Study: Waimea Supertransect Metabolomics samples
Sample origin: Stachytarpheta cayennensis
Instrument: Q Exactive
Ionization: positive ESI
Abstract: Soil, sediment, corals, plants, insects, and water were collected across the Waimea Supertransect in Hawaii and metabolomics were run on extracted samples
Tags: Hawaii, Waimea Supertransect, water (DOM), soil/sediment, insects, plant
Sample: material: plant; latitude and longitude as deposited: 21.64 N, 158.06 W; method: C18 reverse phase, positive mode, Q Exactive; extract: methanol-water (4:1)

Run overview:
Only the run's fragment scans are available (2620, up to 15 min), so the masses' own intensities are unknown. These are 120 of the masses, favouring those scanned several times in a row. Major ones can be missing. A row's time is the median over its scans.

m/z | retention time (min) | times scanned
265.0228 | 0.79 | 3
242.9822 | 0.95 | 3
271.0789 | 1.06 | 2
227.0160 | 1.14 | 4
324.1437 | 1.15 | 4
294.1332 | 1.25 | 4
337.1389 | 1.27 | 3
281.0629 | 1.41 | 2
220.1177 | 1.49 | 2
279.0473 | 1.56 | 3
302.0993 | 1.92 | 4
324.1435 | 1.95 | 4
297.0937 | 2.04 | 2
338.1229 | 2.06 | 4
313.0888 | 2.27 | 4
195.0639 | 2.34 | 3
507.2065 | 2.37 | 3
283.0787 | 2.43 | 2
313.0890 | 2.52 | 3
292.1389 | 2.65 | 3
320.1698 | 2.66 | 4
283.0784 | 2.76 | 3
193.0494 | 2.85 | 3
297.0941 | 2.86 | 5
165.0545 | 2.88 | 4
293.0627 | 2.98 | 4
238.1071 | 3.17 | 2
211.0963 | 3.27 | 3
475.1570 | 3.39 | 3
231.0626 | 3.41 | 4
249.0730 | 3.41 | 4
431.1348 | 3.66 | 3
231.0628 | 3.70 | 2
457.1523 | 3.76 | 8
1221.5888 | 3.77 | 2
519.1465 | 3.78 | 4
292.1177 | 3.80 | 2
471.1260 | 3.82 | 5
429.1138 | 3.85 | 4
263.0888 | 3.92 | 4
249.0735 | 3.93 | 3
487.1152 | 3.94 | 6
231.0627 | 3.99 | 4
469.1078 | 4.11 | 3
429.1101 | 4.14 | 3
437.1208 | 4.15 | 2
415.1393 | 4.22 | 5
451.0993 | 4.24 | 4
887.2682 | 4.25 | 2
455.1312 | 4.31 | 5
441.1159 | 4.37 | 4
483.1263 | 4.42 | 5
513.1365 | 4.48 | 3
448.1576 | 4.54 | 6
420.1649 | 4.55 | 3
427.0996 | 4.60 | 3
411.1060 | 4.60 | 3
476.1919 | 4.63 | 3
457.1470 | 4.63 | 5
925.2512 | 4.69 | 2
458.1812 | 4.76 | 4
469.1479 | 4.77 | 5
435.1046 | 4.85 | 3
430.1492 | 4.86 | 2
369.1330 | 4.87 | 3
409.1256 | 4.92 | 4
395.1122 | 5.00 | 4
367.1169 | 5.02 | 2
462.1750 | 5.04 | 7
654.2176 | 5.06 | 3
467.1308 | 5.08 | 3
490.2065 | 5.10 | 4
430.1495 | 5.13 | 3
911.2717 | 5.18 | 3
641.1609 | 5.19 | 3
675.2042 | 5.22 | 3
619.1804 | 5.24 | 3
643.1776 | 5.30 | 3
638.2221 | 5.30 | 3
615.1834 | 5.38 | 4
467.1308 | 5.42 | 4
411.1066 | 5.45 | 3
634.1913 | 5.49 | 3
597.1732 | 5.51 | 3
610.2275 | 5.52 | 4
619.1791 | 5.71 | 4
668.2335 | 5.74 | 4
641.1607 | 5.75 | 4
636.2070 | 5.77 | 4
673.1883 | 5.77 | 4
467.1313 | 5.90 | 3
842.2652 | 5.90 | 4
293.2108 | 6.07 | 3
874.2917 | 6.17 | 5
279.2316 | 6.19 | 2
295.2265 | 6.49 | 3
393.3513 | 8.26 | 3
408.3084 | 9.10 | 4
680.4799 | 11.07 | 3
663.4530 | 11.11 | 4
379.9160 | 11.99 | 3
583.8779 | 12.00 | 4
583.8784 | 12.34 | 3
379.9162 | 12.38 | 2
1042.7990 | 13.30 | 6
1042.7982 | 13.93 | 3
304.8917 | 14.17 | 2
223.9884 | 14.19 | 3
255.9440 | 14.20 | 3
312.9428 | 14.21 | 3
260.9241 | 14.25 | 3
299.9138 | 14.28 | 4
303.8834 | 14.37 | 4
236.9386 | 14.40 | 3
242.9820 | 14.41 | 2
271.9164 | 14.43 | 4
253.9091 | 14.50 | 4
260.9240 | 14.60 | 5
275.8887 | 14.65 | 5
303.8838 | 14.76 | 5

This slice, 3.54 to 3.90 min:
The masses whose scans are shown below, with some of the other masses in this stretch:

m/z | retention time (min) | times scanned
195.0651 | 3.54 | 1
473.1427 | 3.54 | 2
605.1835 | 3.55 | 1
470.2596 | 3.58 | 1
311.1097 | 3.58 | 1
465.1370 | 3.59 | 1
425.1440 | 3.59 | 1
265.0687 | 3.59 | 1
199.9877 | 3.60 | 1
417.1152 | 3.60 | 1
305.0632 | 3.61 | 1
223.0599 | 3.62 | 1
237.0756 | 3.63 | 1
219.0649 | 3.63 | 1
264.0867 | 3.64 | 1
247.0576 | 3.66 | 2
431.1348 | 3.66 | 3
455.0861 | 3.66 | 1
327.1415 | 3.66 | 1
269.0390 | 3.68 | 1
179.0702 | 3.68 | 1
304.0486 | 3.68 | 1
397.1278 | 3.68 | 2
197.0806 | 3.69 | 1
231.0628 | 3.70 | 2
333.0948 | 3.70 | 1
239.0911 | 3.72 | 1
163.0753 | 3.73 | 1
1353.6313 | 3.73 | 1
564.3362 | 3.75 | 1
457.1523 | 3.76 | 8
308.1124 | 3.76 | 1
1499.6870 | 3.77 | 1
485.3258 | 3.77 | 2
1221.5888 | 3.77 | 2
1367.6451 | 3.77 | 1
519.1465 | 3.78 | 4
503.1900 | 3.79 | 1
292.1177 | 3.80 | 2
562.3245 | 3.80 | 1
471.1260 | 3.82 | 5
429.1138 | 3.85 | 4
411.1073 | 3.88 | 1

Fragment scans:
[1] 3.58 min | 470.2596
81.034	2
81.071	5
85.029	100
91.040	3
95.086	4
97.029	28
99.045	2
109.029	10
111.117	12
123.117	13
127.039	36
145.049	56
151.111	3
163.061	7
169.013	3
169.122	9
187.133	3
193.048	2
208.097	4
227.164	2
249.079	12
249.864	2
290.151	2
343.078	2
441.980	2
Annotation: C20H40NO11+; most likely C20H36O11 as [M+NH4]+. No structure assigned. Estimated probability 0.94.
Assigned peaks: 81.071 C6H9+ | 85.029 C4H5O2+ | 95.086 C7H11+ | 97.029 C5H5O2+ | 109.029 C6H5O2+ | 111.117 C8H15+ | 123.117 C9H15+ | 127.039 C6H7O3+ | 145.049 C6H9O4+ | 163.061 C6H11O5+ | 169.122 C10H17O2+

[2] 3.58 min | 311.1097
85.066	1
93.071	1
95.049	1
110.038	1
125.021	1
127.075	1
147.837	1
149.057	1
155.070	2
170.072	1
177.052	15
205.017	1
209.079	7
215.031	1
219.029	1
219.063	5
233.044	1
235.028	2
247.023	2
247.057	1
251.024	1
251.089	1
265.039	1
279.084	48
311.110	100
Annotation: C13H20NaO7+; most likely C13H20O7 as [M+Na]+. No structure assigned. Estimated probability 0.98.
Assigned peaks: 155.070 C8H11O3+ | 177.052 C8H10NaO3+ | 209.079 C9H14NaO4+ | 219.063 C10H12NaO4+ (loss of C3H8O3) | 279.084 C12H16NaO6+ (loss of CH4O) | 311.110 C13H20NaO7+ precursor

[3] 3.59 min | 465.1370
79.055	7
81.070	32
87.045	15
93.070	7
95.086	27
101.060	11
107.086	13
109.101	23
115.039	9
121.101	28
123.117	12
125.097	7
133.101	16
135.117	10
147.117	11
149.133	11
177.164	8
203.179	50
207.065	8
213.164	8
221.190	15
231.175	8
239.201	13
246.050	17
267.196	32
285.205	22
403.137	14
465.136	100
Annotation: Low-mass fragments fit 149.133 C11H17+, 147.117 C11H15+, 135.117 C10H15+, 133.101 C10H13+, 125.097 C8H13O+, 123.117 C9H15+, 121.101 C9H13+, 115.039 C5H7O3+, 109.101 C8H13+, 107.086 C8H11+, 101.060 C5H9O2+, 95.086 C7H11+, 93.070 C7H9+, 87.045 C4H7O2+, 81.070 C6H9+, 79.055 C6H7+. Ranked ion formulas (unconfirmed): C17H30KO12+, score 0.12. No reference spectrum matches.

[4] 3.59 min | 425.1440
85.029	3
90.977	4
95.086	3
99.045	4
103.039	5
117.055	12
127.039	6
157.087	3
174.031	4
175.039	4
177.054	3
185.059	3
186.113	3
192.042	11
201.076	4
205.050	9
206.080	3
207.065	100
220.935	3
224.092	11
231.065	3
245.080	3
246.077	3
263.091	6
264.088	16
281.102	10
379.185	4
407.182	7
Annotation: Ion formula probably C20H25O10+. Estimated probability 0.69.
Assigned peaks: 99.045 C5H7O2+ | 103.039 C4H7O3+ | 117.055 C5H9O3+ | 127.039 C6H7O3+ | 192.042 C10H8O4+• | 205.050 C11H9O4+ | 207.065 C11H11O4+ | 263.091 C14H15O5+ | 281.102 C14H17O6+

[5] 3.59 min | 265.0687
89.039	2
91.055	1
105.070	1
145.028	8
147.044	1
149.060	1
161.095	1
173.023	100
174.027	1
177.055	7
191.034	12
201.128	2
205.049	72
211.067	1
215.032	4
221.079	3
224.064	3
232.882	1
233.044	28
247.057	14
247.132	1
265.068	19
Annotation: Neutral losses: CH4O to 233.044. Ranked ion formulas (unconfirmed): C11H14NaO6+, score 0.33. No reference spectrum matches.

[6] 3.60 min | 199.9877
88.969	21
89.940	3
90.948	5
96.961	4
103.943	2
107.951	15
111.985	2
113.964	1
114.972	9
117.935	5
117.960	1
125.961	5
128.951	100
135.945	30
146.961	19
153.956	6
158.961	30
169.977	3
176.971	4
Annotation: Likely inorganic or metal-containing ion. Estimated probability 0.80.

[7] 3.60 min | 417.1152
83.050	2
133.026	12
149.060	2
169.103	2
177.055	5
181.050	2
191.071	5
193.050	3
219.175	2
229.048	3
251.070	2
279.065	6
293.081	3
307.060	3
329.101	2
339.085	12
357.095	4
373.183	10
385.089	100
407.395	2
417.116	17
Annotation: Ion formula probably C19H22NaO9+. Estimated probability 0.55.
Assigned peaks: 133.026 C6H6NaO2+ | 177.055 C10H9O3+ | 191.071 C11H11O3+ | 279.065 C17H11O4+ | 339.085 C17H16NaO6+ (loss of C2H6O3) | 385.089 C18H18NaO8+ (loss of CH4O) | 417.116 C19H22NaO9+ precursor

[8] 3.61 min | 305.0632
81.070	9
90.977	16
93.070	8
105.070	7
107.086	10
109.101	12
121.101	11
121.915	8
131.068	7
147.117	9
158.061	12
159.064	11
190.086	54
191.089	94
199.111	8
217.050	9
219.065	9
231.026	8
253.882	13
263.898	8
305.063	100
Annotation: Ion formula probably C13H14NaO7+. Another ion of the same compound would help confirm this.

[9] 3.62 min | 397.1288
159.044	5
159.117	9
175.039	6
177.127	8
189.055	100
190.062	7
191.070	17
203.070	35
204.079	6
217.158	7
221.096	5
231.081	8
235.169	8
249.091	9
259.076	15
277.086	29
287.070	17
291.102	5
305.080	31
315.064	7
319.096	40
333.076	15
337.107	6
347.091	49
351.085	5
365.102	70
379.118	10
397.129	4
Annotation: C22H21O7+; most likely C22H20O7 as [M+H]+. No structure assigned. Estimated probability 0.82.
Assigned peaks: 159.044 C10H7O2+ | 159.117 C12H15+ | 175.039 C10H7O3+ | 189.055 C11H9O3+ | 191.070 C11H11O3+ | 203.070 C12H11O3+ | 221.096 C16H13O+ | 231.081 C17H11O+ | 249.091 C17H13O2+ | 259.076 C18H11O2+ | 277.086 C18H13O3+ | 287.070 C19H11O3+ | 291.102 C19H15O3+ | 333.076 C20H13O5+ | 337.107 C20H17O5+ (loss of C2H4O2) | 347.091 C21H15O5+ | 365.102 C21H17O6+ (loss of CH4O) | 379.118 C22H19O6+ (loss of H2O) | 397.129 C22H21O7+ precursor
Chance of each structure for C22H20O7 [M+H]+: Preussomerin YT2, COC1CCC23Oc4cccc5c4C(Oc4ccc(O)c1c42)(O3)C(OC)CC5=O (0.23) | COc1cccc2c1C(=O)CC(OC)C21OC2c3c1ccc(O)c3C(O)C1OC21 (0.05) | other (0.72)

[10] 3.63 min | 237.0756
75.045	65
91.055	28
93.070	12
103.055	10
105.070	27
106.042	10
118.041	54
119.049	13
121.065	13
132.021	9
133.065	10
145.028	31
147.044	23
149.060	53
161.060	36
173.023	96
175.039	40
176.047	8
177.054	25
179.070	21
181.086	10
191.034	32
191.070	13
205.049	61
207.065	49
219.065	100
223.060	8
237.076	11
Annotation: Ion formula C12H13O5+; adduct and structure open. Estimated probability 1.00.
Assigned peaks: 75.045 C3H7O2+ | 91.055 C7H7+ | 93.070 C7H9+ | 103.055 C8H7+ | 105.070 C8H9+ | 118.041 C8H6O+• | 119.049 C8H7O+ | 121.065 C8H9O+ | 133.065 C9H9O+ | 145.028 C9H5O2+ (loss of C3H8O3) | 147.044 C9H7O2+ (loss of C3H6O3) | 149.060 C9H9O2+ (loss of C3H4O3) | 161.060 C10H9O2+ (loss of C2H4O3) | 175.039 C10H7O3+ (loss of C2H6O2) | 177.054 C10H9O3+ (loss of C2H4O2) | 179.070 C10H11O3+ (loss of C2H2O2) | 181.086 C10H13O3+ (loss of C2O2) | 191.034 C10H7O4+ (loss of C2H6O) | 191.070 C11H11O3+ (loss of CH2O2) | 205.049 C11H9O4+ (loss of CH4O) | 207.065 C11H11O4+ (loss of CH2O) | 219.065 C12H11O4+ (loss of H2O) | 223.060 C11H11O5+ (loss of CH2) | 237.076 C12H13O5+ precursor

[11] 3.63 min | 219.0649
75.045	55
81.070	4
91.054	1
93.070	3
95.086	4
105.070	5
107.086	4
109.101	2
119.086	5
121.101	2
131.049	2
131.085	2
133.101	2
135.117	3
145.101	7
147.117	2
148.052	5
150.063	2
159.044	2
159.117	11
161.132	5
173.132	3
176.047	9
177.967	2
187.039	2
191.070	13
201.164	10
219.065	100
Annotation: Ion formula C12H11O4+; adduct and structure open.

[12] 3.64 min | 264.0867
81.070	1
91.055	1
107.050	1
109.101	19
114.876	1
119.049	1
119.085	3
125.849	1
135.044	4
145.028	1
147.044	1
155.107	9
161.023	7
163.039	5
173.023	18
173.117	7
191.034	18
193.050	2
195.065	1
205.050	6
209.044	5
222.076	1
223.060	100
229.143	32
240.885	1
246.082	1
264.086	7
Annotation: Ion formula C13H14NO5+; adduct and structure open. Another ion of the same compound would help confirm this. Estimated probability 0.94.
Assigned peaks: 135.044 C8H7O2+ | 161.023 C9H5O3+ | 163.039 C9H7O3+ | 191.034 C10H7O4+ (loss of C3H7NO) | 205.050 C11H9O4+ (loss of C2H5NO) | 209.044 C10H9O5+ (loss of C3H5N) | 223.060 C11H11O5+ (loss of C2H3N) | 264.086 C13H14NO5+ precursor

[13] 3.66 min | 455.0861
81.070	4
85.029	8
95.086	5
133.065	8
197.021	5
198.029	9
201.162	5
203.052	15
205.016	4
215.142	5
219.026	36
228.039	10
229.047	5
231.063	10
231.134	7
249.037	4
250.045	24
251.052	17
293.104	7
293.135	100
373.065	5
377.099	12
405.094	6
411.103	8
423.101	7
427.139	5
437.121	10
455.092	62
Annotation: Low-mass fragments fit 133.065 C9H9O+, 85.029 C4H5O2+. Formula: undetermined. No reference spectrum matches.

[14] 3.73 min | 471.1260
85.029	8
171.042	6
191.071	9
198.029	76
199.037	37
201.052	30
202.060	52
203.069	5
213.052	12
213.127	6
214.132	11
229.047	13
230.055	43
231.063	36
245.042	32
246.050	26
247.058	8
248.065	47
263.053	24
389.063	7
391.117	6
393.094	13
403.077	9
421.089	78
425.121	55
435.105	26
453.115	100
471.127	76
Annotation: C22H24NaO10+; most likely C22H24O10 as [M+Na]+. No structure assigned. Estimated probability 0.91.
Assigned peaks: 85.029 C4H5O2+ | 171.042 C9H8NaO2+ | 191.071 C11H11O3+ | 198.029 C10H7NaO3+• | 199.037 C10H8NaO3+ | 201.052 C10H10NaO3+ | 202.060 C10H11NaO3+• | 203.069 C10H12NaO3+ | 213.127 C15H17O+ | 229.047 C11H10NaO4+ | 230.055 C11H11NaO4+• | 231.063 C11H12NaO4+ | 245.042 C11H10NaO5+ | 246.050 C11H11NaO5+• | 247.058 C11H12NaO5+ | 248.065 C11H13NaO5+• | 263.053 C11H12NaO6+ | 391.117 C21H20NaO6+ (loss of CH4O4) | 393.094 C20H18NaO7+ (loss of C2H6O3) | 425.121 C21H22NaO8+ (loss of CH2O2) | 453.115 C22H22NaO9+ (loss of H2O) | 471.127 C22H24NaO10+ precursor

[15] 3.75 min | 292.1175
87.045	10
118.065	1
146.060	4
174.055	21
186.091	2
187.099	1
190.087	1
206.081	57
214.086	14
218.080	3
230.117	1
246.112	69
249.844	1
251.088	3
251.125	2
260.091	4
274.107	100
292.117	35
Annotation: C15H18NO5+; most likely C15H17NO5 as [M+H]+. No structure assigned. Estimated probability 0.86.
Assigned peaks: 87.045 C4H7O2+ | 174.055 C10H8NO2+ | 206.081 C11H12NO3+ (loss of C4H6O2) | 214.086 C13H12NO2+ (loss of C2H6O3) | 246.112 C14H16NO3+ (loss of CH2O2) | 274.107 C15H16NO4+ (loss of H2O) | 292.117 C15H18NO5+ precursor
Chance of each structure for C15H17NO5 [M+H]+: COC(=O)c1c(C)n(CCCC(=O)O)c2ccc(O)cc12 (in silico) (0.08) | 4-(6,7-dimethoxy-1-oxoisoquinolin-2-yl)butanoic acid, COc1cc2ccn(CCCC(=O)O)c(=O)c2cc1OC (0.06) | other (0.86)

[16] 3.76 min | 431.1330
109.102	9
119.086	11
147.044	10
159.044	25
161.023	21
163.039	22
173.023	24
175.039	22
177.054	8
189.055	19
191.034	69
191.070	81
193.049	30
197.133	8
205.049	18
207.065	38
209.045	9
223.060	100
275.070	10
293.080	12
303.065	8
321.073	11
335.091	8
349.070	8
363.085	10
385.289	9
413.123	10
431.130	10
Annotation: Ion formula C22H23O9+; adduct and structure open. Estimated probability 0.99.
Assigned peaks: 109.102 C8H13+ | 119.086 C9H11+ | 147.044 C9H7O2+ | 159.044 C10H7O2+ | 161.023 C9H5O3+ | 163.039 C9H7O3+ | 175.039 C10H7O3+ | 177.054 C10H9O3+ | 189.055 C11H9O3+ | 191.034 C10H7O4+ | 191.070 C11H11O3+ | 193.049 C10H9O4+ | 197.133 C15H17+ | 205.049 C11H9O4+ | 207.065 C11H11O4+ | 209.045 C10H9O5+ | 223.060 C11H11O5+ | 303.065 C19H11O4+ | 335.091 C20H15O5+ | 413.123 C22H21O8+ (loss of H2O) | 431.130 C22H23O9+ precursor

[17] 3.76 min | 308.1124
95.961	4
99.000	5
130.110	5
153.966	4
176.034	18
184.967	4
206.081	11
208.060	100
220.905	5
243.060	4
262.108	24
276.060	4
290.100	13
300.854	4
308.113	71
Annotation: Ion formula probably C15H18NO6+. Estimated probability 0.81.
Assigned peaks: 176.034 C9H6NO3+ | 206.081 C11H12NO3+ | 208.060 C10H10NO4+ | 262.108 C14H16NO4+ (loss of CH2O2) | 308.113 C15H18NO6+ precursor

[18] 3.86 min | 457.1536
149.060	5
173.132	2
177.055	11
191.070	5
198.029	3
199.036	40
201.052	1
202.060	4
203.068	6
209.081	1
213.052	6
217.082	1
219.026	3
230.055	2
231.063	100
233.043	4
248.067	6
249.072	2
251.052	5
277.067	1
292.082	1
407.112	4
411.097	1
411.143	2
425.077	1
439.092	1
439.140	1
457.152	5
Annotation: Best formula C20H18F2N8O3 as [M+H]+; not identified further.
Assigned peaks: 177.055 C10H9O3+ | 251.052 C13H9F2O3+ | 457.152 C20H19F2N8O3+ precursor

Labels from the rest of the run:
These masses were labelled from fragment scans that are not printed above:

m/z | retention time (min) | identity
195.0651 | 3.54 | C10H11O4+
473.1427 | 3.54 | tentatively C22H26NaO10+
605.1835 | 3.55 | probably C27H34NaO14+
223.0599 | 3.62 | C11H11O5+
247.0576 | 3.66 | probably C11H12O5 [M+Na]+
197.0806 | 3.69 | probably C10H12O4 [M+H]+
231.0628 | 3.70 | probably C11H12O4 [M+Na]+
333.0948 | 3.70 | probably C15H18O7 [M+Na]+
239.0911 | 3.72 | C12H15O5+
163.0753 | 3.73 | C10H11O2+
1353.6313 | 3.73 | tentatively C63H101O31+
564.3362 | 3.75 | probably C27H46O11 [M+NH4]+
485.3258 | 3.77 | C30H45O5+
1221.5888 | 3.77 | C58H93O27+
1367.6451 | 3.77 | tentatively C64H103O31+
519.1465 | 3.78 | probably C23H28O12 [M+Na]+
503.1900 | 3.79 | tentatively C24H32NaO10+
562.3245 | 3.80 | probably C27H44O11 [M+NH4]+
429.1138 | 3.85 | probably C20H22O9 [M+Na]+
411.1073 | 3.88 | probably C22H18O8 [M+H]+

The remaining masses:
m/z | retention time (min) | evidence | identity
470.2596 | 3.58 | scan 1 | probably C20H36O11 [M+NH4]+
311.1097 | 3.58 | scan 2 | probably C13H20O7 [M+Na]+
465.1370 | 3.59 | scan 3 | unlabelled
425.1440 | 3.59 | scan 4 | tentatively C20H25O10+
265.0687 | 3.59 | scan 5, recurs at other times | unlabelled (perhaps background, or a peak's tail)
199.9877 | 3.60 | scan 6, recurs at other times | probably an inorganic or metal-containing ion (perhaps background, or a peak's tail)
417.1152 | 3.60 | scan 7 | tentatively C19H22NaO9+
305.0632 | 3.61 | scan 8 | tentatively C13H14NaO7+
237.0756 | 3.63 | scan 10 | C12H13O5+
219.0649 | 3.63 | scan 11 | probably C12H11O4+
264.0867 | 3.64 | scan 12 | probably C13H14NO5+
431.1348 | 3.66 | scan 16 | C22H23O9+
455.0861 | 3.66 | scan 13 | unlabelled
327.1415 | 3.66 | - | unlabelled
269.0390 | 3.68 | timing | probably [M+2Na-H]+ of the molecule that gives 247.0576 (C11H12O5)
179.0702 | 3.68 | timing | probably [M+H-H2O]+ of the molecule that gives 197.0806 (C10H12O4)
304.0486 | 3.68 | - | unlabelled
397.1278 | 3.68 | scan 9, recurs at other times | probably C22H20O7 [M+H]+ (perhaps background, or a peak's tail)
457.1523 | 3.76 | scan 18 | probably C20H18F2N8O3 [M+H]+
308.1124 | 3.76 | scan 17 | tentatively C15H18NO6+
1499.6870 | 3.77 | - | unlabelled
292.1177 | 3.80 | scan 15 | probably C15H17NO5 [M+H]+
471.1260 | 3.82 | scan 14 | probably C22H24O10 [M+Na]+

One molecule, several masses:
- At 3.66 min, 2 masses probably come from one molecule, C11H12O5: 247.0576 [M+Na]+ and 269.0390 [M+2Na-H]+.
- At 3.69 min, 2 masses probably come from one molecule, C10H12O4: 197.0806 [M+H]+ and 179.0702 [M+H-H2O]+.